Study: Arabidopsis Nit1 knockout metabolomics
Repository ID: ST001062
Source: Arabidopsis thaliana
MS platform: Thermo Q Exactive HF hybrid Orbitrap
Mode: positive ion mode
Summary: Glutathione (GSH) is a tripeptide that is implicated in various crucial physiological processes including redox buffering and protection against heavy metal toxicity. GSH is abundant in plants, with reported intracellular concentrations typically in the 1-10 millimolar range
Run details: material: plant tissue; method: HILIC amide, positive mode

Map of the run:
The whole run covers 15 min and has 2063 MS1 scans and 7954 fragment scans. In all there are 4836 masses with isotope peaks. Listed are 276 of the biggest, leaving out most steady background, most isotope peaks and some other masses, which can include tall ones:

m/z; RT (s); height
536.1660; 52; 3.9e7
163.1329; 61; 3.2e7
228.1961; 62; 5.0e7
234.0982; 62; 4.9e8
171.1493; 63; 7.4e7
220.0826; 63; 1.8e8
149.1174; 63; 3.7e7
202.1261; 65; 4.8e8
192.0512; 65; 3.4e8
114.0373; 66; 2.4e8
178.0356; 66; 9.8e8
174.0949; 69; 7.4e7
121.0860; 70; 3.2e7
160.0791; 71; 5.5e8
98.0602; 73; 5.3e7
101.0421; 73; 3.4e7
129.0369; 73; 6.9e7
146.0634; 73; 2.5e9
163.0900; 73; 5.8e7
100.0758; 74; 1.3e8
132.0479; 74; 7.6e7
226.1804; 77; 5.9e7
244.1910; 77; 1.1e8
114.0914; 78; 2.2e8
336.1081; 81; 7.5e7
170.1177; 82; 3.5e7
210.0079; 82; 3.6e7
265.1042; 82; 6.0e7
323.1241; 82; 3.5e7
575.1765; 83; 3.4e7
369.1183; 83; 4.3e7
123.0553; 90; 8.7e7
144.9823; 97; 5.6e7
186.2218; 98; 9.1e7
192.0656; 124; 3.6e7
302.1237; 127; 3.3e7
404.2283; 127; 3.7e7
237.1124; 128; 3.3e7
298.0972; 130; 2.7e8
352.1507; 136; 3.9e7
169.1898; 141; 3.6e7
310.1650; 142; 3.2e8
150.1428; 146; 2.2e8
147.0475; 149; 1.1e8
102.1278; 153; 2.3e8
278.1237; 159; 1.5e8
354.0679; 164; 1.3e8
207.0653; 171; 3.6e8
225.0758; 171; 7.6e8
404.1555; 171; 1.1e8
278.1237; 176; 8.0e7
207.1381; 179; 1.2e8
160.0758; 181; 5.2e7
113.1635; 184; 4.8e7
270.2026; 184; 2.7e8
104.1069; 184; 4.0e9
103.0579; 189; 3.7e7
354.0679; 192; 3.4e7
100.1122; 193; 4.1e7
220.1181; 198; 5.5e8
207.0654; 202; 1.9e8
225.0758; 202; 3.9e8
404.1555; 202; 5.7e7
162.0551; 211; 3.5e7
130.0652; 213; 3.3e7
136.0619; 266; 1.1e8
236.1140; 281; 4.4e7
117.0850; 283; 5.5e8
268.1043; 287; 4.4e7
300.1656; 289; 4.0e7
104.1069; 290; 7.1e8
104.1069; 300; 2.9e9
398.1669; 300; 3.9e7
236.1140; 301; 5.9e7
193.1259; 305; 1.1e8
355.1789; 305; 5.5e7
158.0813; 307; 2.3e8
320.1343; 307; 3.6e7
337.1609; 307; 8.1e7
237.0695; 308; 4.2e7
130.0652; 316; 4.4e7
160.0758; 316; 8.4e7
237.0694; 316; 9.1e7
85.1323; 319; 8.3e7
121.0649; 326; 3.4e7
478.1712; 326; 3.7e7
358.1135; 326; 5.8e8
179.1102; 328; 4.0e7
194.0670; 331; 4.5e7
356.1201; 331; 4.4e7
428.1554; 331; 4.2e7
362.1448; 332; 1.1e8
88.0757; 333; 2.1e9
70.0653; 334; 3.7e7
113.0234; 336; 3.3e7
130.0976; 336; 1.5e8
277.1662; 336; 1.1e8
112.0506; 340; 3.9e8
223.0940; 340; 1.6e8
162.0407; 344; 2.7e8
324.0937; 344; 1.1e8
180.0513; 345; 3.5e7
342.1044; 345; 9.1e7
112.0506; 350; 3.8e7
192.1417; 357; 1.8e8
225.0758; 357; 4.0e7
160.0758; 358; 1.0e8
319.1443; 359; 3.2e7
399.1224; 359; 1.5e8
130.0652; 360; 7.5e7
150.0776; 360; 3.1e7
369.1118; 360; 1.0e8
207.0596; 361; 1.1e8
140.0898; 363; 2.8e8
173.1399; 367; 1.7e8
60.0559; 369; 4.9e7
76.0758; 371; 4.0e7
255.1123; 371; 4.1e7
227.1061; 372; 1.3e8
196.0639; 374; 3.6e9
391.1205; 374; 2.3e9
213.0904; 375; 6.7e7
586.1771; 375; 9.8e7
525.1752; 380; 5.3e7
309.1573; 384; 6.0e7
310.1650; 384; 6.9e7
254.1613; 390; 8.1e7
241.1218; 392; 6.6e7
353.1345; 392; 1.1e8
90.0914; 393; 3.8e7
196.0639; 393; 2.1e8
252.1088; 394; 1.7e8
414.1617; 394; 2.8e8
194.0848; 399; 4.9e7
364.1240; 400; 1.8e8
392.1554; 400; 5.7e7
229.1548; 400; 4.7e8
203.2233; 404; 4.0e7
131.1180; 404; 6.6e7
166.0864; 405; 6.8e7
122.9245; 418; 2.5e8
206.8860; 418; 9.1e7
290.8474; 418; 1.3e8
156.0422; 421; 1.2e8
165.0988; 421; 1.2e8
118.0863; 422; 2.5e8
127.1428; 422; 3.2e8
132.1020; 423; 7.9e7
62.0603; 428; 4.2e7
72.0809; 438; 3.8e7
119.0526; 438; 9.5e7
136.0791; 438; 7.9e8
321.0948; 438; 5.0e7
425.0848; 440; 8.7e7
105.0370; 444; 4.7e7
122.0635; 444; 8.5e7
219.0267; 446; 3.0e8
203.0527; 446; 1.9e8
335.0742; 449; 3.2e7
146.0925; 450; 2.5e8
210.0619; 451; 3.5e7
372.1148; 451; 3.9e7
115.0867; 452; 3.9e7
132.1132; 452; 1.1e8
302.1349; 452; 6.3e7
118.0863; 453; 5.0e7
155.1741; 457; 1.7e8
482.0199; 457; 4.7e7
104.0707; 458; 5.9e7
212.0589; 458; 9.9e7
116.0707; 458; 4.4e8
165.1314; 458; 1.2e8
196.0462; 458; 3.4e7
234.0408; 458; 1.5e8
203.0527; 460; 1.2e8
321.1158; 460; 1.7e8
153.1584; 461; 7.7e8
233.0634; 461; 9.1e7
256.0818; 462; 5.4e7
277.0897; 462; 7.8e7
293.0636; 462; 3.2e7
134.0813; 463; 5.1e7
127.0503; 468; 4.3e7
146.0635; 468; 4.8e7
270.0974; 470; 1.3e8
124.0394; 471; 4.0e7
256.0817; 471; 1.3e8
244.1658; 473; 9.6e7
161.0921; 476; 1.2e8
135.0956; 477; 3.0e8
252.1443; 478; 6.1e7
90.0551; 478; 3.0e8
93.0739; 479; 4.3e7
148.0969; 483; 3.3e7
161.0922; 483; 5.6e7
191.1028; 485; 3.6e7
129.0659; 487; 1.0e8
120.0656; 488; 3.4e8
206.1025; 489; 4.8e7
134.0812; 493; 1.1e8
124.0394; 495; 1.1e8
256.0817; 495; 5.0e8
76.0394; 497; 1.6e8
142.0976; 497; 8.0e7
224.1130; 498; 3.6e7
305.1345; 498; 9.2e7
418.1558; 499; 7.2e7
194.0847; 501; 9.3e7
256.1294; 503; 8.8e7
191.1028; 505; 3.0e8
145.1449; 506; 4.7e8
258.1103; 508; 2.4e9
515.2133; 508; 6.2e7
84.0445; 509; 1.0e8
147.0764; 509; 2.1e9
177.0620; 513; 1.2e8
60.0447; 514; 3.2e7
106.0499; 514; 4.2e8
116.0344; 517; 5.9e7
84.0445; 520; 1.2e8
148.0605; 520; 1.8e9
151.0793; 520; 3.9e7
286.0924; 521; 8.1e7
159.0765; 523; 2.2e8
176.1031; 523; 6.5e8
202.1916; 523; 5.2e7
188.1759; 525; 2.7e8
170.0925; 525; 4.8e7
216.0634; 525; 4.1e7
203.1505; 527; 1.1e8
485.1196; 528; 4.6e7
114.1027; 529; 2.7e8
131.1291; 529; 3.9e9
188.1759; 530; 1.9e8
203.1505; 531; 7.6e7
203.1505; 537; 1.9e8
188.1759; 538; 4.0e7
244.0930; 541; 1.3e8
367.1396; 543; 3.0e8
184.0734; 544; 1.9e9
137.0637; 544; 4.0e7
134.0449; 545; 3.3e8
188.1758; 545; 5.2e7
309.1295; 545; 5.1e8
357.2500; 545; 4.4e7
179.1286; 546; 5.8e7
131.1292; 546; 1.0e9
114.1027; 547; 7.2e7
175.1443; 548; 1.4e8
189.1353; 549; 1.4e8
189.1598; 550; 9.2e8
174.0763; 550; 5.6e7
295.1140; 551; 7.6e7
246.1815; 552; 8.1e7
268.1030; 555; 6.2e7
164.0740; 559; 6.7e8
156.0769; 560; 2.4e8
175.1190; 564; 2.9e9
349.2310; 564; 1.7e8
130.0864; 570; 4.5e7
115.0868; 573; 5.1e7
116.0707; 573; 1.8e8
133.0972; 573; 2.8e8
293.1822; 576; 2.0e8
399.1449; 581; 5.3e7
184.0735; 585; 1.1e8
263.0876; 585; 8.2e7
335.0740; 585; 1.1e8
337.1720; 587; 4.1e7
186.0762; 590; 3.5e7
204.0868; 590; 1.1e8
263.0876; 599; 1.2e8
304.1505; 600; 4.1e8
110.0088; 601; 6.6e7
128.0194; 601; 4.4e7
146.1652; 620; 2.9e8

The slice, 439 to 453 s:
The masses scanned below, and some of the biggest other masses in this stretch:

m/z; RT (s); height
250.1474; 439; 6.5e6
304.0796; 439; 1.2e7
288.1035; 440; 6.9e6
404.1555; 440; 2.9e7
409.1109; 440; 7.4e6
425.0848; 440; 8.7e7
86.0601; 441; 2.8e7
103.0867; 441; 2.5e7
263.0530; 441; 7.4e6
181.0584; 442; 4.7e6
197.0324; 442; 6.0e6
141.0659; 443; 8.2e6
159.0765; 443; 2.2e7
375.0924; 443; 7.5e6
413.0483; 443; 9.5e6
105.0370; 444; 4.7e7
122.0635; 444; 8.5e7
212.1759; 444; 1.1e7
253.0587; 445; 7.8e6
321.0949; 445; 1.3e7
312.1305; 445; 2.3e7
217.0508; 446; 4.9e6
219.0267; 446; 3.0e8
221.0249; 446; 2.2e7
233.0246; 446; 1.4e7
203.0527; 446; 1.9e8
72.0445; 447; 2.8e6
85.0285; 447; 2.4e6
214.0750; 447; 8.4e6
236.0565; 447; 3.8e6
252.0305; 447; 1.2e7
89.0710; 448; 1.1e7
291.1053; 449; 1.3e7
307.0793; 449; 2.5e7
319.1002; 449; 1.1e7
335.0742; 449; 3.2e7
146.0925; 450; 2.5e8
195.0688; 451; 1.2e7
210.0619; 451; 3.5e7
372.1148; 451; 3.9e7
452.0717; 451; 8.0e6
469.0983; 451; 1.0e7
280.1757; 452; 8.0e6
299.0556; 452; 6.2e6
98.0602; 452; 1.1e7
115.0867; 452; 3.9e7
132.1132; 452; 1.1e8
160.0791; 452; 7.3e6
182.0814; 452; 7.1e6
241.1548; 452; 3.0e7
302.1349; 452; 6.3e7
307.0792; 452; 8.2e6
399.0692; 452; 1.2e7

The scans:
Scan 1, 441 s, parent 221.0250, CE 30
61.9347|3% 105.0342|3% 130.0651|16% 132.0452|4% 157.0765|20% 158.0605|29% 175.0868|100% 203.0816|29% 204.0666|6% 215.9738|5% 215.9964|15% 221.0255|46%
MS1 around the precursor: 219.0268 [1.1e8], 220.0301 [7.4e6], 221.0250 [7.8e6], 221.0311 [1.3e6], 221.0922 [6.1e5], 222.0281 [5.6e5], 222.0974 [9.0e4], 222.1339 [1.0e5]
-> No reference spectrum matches. No formula scored well.

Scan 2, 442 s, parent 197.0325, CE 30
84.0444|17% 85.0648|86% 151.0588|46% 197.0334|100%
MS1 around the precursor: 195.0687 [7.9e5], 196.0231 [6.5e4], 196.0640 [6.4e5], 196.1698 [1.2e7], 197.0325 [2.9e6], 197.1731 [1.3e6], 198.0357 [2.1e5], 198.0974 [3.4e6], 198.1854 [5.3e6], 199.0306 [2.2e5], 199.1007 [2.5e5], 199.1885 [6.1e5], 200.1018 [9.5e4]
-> [M+K]+ of C6H10N2O3; best candidate, uncertain: 1-(1H-imidazol-4-yl)propane-1,2,3-triol, OCC(O)C(O)c1c[nH]cn1. Confidence 0.69. Class: Azoles. Another ion of the same compound would help confirm this.
Peaks:
197.0334: C6H10KN2O3+ (precursor)
85.0648: C5H9O+
84.0444: C4H6NO+

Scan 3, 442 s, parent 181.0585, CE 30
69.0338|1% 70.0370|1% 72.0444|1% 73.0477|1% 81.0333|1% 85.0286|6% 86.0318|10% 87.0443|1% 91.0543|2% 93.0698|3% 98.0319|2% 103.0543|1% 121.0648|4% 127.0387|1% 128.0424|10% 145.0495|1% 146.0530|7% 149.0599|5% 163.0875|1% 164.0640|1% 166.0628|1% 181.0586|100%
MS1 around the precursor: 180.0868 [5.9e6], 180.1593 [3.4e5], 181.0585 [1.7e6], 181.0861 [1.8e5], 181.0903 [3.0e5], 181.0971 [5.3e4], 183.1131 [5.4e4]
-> Elutes with scan 2, and the two masses fit one molecule, C6H10N2O3, as [M+K]+ there and [M+Na]+ here. So this ion is probably C6H10N2NaO3+.

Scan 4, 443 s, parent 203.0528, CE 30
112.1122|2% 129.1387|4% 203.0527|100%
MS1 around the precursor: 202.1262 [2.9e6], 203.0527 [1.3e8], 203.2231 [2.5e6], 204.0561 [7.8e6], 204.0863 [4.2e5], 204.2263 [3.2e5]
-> Tentative composition C6H12NaO6+. This scan alone may not settle the call.

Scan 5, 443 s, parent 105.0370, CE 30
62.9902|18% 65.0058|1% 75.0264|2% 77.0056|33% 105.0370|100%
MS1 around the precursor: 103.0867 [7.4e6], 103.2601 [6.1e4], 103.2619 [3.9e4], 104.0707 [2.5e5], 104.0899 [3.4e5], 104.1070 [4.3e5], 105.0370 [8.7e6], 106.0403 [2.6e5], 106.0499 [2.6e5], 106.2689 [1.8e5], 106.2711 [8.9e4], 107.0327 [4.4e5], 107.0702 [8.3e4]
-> Likely formula C4H8OS ([M+H]+, ion C4H9OS+). Confidence 0.89.
Peaks:
105.0370: C4H9OS+ (precursor)
77.0056: C2H5OS+ (C2H4 lost)
75.0264: C3H7S+ (CH2O lost)
62.9902: CH3OS+ (C3H6 lost)
Structure candidates for C4H8OS [M+H]+, most likely first:
38% tetrahydrothiophene 1-oxide, O=S1CCCC1
62% other

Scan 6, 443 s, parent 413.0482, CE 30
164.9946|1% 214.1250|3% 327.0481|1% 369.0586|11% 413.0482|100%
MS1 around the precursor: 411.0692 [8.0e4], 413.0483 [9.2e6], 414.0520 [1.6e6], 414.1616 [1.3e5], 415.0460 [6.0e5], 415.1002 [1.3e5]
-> Likely formula C15H18O11 ([M+K]+, ion C15H18KO11+). Another ion of the same compound would help confirm this. Confidence 0.86.
Peaks:
413.0482: C15H18KO11+ (precursor)
369.0586: C14H18KO9+ (CO2 lost)
327.0481: C12H16KO8+ (C3H2O3 lost)
164.9946: C6H6KO3+

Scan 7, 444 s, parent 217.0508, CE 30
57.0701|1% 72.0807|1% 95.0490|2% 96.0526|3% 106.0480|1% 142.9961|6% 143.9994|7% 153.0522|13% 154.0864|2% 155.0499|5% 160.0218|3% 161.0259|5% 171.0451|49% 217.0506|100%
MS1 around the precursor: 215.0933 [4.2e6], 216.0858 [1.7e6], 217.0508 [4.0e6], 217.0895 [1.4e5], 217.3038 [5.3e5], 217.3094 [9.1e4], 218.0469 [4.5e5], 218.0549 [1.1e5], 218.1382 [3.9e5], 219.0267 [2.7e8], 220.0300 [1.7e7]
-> Tentative composition C7H14NaO4S+. Confidence 0.57.
Peaks:
217.0506: C7H14NaO4S+ (precursor)
171.0451: C6H12NaO2S+ (CH2O2 lost)
161.0259: C6H9O3S+
155.0499: C6H12NaOS+ (CH2O3 lost)
153.0522: C6H10NaO3+ (CH4OS lost)

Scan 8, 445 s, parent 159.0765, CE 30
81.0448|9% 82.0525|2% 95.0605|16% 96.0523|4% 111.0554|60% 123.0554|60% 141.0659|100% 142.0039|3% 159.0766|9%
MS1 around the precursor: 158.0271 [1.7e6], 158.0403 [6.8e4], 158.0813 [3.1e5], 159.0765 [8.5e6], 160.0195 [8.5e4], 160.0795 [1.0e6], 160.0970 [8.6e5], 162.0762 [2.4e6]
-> Elutes with scan 2, and together they fit one molecule, C6H10N2O3, as [M+K]+ there and [M+H]+ here. [M+H]+ of C6H10N2O3, probably 1-(1H-imidazol-4-yl)propane-1,2,3-triol, OCC(O)C(O)c1c[nH]cn1. Confidence 0.75. Class: Azoles.
Peaks:
159.0766: C6H11N2O3+ (precursor)
141.0659: C6H9N2O2+ (H2O lost)
123.0554: C6H7N2O+ (2 H2O lost)
111.0554: C5H7N2O+ (CH4O2 lost)
95.0605: C5H7N2+ (CH2O2 + H2O lost)
81.0448: C4H5N2+ (C2H6O3 lost)
Structure candidates for C6H10N2O3 [M+H]+, most likely first:
75% 1-(1H-imidazol-4-yl)propane-1,2,3-triol, OCC(O)C(O)c1c[nH]cn1
25% other

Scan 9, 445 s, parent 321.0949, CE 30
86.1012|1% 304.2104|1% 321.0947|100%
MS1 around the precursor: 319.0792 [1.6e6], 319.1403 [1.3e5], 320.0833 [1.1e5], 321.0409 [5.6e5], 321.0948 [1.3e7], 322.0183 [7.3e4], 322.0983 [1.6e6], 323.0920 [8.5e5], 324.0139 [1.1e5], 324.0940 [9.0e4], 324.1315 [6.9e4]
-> Tentative composition C11H22KO8+. Another ion of the same compound would help confirm this.

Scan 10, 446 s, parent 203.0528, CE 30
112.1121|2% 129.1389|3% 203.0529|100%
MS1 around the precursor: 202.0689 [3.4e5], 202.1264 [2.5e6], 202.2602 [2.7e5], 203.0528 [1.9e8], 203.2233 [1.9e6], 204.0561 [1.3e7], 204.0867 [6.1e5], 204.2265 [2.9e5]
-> Tentative composition C6H12NaO6+. This scan alone may not settle the call.

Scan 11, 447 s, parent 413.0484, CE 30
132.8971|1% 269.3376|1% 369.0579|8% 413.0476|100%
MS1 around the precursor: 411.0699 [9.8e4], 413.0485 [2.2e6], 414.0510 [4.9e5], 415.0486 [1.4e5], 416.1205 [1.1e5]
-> Tentative composition C18H14NaO10+. This scan alone may not settle the call. Confidence 0.78.
Peaks:
413.0476: C18H14NaO10+ (precursor)
369.0579: C17H14NaO8+ (CO2 lost)

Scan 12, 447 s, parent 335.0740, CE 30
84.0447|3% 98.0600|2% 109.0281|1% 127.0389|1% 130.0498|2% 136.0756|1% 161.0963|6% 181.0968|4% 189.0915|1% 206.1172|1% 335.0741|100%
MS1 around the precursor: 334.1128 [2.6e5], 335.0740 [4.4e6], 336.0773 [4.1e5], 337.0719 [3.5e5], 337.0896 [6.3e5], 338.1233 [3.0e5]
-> Tentative composition C11H20KO9+. Another ion of the same compound would help confirm this.

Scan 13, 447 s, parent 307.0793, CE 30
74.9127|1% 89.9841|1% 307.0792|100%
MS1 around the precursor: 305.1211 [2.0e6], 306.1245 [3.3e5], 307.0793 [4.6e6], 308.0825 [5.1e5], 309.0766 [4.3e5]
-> Tentative composition C10H20KO8+. Another ion of the same compound would help confirm this.

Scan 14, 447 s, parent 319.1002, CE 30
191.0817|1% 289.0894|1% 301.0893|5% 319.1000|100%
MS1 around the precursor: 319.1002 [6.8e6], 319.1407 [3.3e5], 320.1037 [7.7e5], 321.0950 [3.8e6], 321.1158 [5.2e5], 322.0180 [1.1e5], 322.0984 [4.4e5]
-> Tentative composition C11H20NaO9+. Confidence 0.81.
Peaks:
319.1000: C11H20NaO9+ (precursor)
301.0893: C11H18NaO8+ (H2O lost)
289.0894: C10H18NaO8+ (CH2O lost)

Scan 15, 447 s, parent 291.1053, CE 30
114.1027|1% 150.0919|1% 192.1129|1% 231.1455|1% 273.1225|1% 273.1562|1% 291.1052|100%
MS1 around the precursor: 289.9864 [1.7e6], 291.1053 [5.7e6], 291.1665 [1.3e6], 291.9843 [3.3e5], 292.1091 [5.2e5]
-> Composition C10H20NaO8+; not identified further. Another ion of the same compound would help confirm this.

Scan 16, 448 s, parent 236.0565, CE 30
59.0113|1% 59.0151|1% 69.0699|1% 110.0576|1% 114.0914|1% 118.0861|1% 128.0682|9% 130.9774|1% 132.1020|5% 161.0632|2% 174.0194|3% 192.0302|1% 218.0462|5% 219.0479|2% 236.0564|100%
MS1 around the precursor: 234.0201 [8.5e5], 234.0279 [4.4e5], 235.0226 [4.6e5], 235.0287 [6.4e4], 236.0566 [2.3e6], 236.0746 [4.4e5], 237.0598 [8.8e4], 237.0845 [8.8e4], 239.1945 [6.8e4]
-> [M+Na]+ of C6H15NO5S; best candidate, uncertain: O=S(=O)(O)CCN(CCO)CCO. Confidence 0.64.
Peaks:
236.0564: C6H15NNaO5S+ (precursor)
218.0462: C6H13NNaO4S+ (H2O lost)
192.0302: C4H11NNaO4S+ (C2H4O lost)
174.0194: C4H9NNaO3S+ (C2H6O2 lost)
132.1020: C6H14NO2+
130.9774: C2H4NaO3S+
128.0682: C4H11NNaO2+
118.0861: C5H12NO2+
114.0914: C6H12NO+
110.0576: C4H9NNaO+
69.0699: C5H9+
Structure candidates for C6H15NO5S [M+Na]+, most likely first:
64% O=S(=O)(O)CCN(CCO)CCO
36% other

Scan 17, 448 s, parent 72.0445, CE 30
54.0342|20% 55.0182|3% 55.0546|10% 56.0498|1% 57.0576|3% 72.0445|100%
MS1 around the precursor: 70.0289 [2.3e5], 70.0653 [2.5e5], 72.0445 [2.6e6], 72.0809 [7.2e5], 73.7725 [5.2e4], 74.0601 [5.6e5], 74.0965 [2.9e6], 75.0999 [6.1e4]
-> Likely formula C3H5NO ([M+H]+, ion C3H6NO+). Confidence 0.99.
Peaks:
72.0445: C3H6NO+ (precursor)
55.0182: C3H3O+ (NH3 lost)
54.0342: C3H4N+ (H2O lost)
Structure candidates for C3H5NO [M+H]+, most likely first:
10% 1-iminopropan-2-one, CC(=O)C=N
7% 2-iminopropanal, CC(=N)C=O
6% 3-hydroxypropanonitrile, N#CCCO
5% 3-methyloxiran-2-imine, CC1OC1=N
72% other

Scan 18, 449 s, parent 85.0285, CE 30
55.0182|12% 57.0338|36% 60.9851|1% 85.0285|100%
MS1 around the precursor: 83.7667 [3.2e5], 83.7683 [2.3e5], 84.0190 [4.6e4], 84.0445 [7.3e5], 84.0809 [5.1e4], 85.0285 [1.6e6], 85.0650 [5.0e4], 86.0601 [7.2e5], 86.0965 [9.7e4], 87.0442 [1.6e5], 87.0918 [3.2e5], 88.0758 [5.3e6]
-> Likely formula C4H4O2 ([M+H]+, ion C4H5O2+). Confidence 0.86.
Peaks:
85.0285: C4H5O2+ (precursor)
57.0338: C3H5O+ (CO lost)
55.0182: C3H3O+ (CH2O lost)
Structure candidates for C4H6O3 [M+H-H2O]+, most likely first:
11% T-HCA, O=C(O)C=CCO
89% other

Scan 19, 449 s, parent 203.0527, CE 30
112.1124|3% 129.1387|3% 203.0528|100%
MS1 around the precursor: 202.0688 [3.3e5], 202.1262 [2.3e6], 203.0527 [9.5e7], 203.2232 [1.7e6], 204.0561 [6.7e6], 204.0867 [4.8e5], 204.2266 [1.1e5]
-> Tentative composition C6H12NaO6+. This scan alone may not settle the call.

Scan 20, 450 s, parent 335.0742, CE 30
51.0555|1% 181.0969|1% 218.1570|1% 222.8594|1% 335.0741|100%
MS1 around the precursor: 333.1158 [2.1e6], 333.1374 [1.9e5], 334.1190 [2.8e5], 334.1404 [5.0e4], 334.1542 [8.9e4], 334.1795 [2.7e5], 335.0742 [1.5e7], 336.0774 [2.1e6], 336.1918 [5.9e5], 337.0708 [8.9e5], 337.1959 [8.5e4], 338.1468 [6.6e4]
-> Composition C11H20KO9+; not identified further. Another ion of the same compound would help confirm this.

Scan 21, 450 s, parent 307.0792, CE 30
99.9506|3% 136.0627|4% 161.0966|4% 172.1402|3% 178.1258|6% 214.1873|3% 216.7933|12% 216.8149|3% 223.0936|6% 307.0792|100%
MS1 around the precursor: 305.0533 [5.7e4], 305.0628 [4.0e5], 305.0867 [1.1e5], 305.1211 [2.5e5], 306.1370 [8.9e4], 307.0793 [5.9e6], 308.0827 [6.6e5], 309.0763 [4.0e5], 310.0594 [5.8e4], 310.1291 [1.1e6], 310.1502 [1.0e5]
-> Composition C10H20KO8+; not identified further. Another ion of the same compound would help confirm this.

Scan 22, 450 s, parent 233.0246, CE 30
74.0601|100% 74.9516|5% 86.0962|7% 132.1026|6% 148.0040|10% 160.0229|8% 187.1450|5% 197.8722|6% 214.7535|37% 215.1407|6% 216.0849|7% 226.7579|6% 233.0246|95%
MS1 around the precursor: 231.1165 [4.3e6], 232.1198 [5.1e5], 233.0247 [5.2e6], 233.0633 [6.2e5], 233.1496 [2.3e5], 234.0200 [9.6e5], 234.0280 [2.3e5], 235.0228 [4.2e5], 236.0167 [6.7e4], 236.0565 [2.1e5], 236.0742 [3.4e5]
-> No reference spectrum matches. No formula scored well. Fragments with one fitting formula: 74.0601 C3H8NO+.

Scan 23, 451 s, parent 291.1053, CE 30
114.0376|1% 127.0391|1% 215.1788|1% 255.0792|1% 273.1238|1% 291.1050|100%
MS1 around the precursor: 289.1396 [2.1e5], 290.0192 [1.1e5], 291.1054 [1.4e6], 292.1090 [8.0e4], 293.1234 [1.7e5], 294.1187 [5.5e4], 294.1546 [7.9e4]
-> Composition C10H20NaO8+; not identified further. Another ion of the same compound would help confirm this.

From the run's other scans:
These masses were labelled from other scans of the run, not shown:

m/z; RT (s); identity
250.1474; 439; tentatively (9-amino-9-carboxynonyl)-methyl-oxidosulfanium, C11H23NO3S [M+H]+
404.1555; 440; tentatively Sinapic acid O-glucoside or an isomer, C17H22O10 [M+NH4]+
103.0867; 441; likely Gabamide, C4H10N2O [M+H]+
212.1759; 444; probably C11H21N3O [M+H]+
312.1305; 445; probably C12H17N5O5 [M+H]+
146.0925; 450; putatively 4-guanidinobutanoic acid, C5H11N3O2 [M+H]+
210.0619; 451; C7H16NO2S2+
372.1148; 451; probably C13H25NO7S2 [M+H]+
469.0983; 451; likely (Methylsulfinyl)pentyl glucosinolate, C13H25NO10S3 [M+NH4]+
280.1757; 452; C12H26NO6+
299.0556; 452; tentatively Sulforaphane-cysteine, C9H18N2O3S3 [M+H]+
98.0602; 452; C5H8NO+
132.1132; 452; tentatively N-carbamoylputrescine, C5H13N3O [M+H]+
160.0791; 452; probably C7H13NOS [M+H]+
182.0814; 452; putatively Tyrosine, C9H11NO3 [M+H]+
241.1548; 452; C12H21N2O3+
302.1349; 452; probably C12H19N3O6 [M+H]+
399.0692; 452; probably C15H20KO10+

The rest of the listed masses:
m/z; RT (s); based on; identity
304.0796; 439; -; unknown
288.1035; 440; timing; probably [M+K]+ of the molecule that gives 250.1474 (C11H23NO3S)
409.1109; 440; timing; probably [M+Na]+ of the molecule that gives 404.1555 (tentatively Sinapic acid O-glucoside or an isomer)
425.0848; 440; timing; probably [M+K]+ of the molecule that gives 404.1555 (tentatively Sinapic acid O-glucoside or an isomer)
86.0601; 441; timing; probably [M+H-NH3]+ of the molecule that gives 103.0867 (likely Gabamide)
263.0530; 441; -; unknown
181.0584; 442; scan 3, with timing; probably [M+Na]+ of the molecule that gives 159.0765 (likely 1-(1H-imidazol-4-yl)propane-1,2,3-triol)
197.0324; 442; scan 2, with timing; probably [M+K]+ of the molecule that gives 159.0765 (likely 1-(1H-imidazol-4-yl)propane-1,2,3-triol)
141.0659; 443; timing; probably [M+H-H2O]+ of the molecule that gives 159.0765 (likely 1-(1H-imidazol-4-yl)propane-1,2,3-triol)
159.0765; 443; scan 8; likely 1-(1H-imidazol-4-yl)propane-1,2,3-triol, C6H10N2O3 [M+H]+
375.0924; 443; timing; probably [M+H]+ of the molecule that gives 413.0483 (C15H18O11)
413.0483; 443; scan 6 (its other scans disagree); probably C15H18O11 [M+K]+
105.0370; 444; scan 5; probably C4H8OS [M+H]+
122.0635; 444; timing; probably [M+NH4]+ of the molecule that gives 105.0370 (C4H8OS)
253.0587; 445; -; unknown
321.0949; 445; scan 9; tentatively C11H22KO8+
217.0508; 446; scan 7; tentatively C7H14NaO4S+
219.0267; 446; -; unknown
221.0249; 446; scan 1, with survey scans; probably an isotope peak of 219.0267
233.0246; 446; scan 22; unknown
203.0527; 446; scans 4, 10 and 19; tentatively C6H12NaO6+
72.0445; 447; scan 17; probably C3H5NO [M+H]+
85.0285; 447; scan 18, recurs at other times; probably C4H4O2 [M+H]+ (perhaps background, or a peak's tail)
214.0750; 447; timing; probably [M+H]+ of the molecule that gives 236.0565 (tentatively O=S(=O)(O)CCN(CCO)CCO)
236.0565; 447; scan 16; tentatively O=S(=O)(O)CCN(CCO)CCO, C6H15NO5S [M+Na]+
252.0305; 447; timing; probably [M+K]+ of the molecule that gives 236.0565 (tentatively O=S(=O)(O)CCN(CCO)CCO)
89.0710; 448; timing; probably [M+NH4]+ of the molecule that gives 72.0445 (C3H5NO)
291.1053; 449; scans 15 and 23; probably C10H20NaO8+
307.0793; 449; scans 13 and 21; tentatively C10H20KO8+
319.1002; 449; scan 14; tentatively C11H20NaO9+
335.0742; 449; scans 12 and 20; tentatively C11H20KO9+
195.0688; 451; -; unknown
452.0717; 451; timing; probably [M+H]+ of the molecule that gives 469.0983 (likely (Methylsulfinyl)pentyl glucosinolate)
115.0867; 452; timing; probably [M+H-NH3]+ of the molecule that gives 132.1132 (tentatively N-carbamoylputrescine)
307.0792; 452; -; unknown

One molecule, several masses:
- At 439 s, 2 masses probably come from one molecule, tentatively (9-amino-9-carboxynonyl)-methyl-oxidosulfanium (C11H23NO3S): 250.1474 [M+H]+ and 288.1035 [M+K]+.
- At 440 s, 3 masses probably come from one molecule, tentatively Sinapic acid O-glucoside or an isomer (C17H22O10): 404.1555 [M+NH4]+, 409.1109 [M+Na]+ and 425.0848 [M+K]+.
- At 441 s, 2 masses probably come from one molecule, likely Gabamide (C4H10N2O): 103.0867 [M+H]+ and 86.0601 [M+H-NH3]+.
- At 443 s, 4 masses probably come from one molecule, likely 1-(1H-imidazol-4-yl)propane-1,2,3-triol (C6H10N2O3): 159.0765 [M+H]+, 181.0584 [M+Na]+, 197.0324 [M+K]+ and 141.0659 [M+H-H2O]+.
- At 443 s, 2 masses probably come from one molecule, C15H18O11: 413.0483 [M+K]+ and 375.0924 [M+H]+.
- At 444 s, 2 masses probably come from one molecule, C4H8OS: 105.0370 [M+H]+ and 122.0635 [M+NH4]+.
- At 447 s, 3 masses probably come from one molecule, tentatively O=S(=O)(O)CCN(CCO)CCO (C6H15NO5S): 236.0565 [M+Na]+, 214.0750 [M+H]+ and 252.0305 [M+K]+.
- At 447 s, 2 masses probably come from one molecule, C3H5NO: 72.0445 [M+H]+ and 89.0710 [M+NH4]+.
- At 451 s, 2 masses probably come from one molecule, likely (Methylsulfinyl)pentyl glucosinolate (C13H25NO10S3): 469.0983 [M+NH4]+ and 452.0717 [M+H]+.
- At 452 s, 2 masses probably come from one molecule, tentatively N-carbamoylputrescine (C5H13N3O): 132.1132 [M+H]+ and 115.0867 [M+H-NH3]+.